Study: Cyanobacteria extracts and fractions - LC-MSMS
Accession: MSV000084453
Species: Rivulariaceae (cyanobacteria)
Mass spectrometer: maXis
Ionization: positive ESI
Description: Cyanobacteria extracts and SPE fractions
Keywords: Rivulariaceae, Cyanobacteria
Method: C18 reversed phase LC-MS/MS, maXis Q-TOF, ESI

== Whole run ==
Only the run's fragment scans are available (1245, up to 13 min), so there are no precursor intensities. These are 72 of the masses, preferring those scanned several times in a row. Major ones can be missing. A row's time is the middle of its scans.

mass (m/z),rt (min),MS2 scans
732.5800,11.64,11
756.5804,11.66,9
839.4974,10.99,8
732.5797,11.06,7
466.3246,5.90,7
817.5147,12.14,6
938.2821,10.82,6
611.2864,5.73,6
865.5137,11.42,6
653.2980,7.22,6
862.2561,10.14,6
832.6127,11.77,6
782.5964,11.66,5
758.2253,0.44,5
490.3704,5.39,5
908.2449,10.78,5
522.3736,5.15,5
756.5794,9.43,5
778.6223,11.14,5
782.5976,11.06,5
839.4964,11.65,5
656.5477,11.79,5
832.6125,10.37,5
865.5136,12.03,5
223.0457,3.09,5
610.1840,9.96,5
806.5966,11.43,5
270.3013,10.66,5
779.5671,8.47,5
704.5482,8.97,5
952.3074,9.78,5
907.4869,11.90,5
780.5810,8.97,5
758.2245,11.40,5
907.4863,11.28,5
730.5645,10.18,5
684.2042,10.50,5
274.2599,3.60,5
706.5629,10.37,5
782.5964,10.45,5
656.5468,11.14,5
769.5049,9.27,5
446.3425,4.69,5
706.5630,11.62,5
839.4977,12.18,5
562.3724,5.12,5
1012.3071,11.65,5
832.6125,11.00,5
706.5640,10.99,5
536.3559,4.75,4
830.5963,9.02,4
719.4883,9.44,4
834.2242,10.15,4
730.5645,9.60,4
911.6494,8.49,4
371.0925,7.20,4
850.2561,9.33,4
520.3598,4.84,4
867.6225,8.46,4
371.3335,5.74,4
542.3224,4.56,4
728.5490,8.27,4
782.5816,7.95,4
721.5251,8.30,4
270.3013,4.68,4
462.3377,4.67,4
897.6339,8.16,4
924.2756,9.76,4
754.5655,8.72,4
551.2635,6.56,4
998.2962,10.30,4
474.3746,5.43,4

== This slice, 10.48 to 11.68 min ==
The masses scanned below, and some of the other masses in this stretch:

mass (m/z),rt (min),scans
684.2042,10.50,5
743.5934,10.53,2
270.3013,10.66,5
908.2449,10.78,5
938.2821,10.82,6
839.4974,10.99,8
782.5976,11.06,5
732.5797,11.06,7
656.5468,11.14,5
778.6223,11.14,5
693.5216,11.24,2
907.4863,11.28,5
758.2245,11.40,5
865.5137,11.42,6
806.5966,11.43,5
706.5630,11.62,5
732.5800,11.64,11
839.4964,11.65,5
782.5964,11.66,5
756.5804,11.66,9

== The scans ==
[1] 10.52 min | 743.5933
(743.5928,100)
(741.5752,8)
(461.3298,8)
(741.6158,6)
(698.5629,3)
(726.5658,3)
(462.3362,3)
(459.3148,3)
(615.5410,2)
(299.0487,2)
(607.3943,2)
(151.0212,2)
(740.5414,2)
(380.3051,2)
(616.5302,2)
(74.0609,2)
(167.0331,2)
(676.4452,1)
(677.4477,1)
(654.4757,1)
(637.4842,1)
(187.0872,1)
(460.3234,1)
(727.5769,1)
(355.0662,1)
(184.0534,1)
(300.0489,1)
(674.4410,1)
Losses from the precursor: CH3NO to 698.5629. By mass alone: 74.0609 C3H8NO+.

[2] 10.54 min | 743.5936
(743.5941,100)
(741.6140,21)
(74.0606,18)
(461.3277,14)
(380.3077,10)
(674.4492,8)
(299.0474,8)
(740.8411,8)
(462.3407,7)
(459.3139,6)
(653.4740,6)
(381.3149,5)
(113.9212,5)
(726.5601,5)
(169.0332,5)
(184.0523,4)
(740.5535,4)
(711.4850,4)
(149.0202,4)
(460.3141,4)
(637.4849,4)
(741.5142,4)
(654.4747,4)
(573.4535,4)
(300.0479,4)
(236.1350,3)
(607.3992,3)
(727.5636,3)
Losses from the precursor: NH3 to 726.5601. By mass alone: 74.0606 C3H8NO+.

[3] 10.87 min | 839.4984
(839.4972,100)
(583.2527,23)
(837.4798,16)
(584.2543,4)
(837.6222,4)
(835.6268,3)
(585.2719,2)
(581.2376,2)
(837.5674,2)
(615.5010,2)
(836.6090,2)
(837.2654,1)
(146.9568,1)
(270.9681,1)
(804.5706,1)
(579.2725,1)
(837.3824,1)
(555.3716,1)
Tentative composition C46H72NaO12+.

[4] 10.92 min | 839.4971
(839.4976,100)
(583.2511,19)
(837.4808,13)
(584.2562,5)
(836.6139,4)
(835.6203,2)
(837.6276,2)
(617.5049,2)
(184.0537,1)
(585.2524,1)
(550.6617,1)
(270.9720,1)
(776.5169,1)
Tentative composition C46H72NaO12+.

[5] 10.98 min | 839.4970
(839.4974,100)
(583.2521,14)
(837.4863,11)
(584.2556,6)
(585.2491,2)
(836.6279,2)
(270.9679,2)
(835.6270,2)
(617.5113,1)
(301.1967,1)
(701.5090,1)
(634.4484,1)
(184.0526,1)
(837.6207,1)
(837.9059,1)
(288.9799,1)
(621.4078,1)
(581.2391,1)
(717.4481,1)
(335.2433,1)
Tentative composition C46H72NaO12+. Likely class: Steroids and steroid derivatives.
Peaks:
  m/z 839.4974 C46H72NaO12+ precursor
  m/z 621.4078 C37H58NaO6+
  m/z 583.2521 C30H40NaO10+
  m/z 270.9679 C7H4NaO10+

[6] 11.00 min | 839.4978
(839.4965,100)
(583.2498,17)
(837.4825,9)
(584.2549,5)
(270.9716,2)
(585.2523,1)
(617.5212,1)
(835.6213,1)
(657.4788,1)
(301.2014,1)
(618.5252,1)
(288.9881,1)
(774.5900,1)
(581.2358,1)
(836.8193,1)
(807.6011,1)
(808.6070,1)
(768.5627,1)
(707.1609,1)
Tentative composition C46H72NaO12+. Likely class: Steroids and steroid derivatives.
Peaks:
  m/z 839.4965 C46H72NaO12+ precursor
  m/z 583.2498 C30H40NaO10+
  m/z 301.2014 C16H29O5+

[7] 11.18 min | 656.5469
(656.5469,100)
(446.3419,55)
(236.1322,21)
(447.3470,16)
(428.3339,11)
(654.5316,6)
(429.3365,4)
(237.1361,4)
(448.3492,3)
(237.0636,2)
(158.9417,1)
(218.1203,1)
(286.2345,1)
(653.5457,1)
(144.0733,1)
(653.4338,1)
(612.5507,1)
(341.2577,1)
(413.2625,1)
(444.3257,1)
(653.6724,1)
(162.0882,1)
Composition C38H74NO7+; not identified further.

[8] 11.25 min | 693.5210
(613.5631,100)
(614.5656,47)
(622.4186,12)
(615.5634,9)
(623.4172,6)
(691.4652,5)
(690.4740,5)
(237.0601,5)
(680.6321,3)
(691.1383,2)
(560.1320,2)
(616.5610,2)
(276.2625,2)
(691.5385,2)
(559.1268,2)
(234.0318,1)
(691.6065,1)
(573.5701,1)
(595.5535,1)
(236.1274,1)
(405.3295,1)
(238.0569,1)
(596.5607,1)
Likely inorganic or metal-containing ion.

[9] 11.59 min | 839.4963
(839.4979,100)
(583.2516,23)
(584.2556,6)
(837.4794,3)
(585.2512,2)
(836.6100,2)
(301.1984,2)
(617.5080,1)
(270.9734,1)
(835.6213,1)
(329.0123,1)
Tentative composition C46H72NaO12+. Likely class: Steroids and steroid derivatives.
Peaks:
  m/z 839.4979 C46H72NaO12+ precursor
  m/z 583.2516 C30H40NaO10+

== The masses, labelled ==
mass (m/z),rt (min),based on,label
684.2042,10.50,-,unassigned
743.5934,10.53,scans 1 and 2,unassigned
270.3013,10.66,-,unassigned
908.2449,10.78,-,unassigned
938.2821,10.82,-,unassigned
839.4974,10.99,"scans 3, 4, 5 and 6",tentatively C46H72NaO12+
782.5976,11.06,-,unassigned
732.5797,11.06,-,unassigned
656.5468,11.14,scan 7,probably C38H74NO7+
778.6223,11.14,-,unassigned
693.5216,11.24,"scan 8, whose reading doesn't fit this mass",unassigned
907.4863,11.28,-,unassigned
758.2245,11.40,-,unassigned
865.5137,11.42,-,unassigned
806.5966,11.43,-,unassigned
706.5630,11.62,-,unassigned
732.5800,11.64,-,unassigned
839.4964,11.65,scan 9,tentatively C46H72NaO12+
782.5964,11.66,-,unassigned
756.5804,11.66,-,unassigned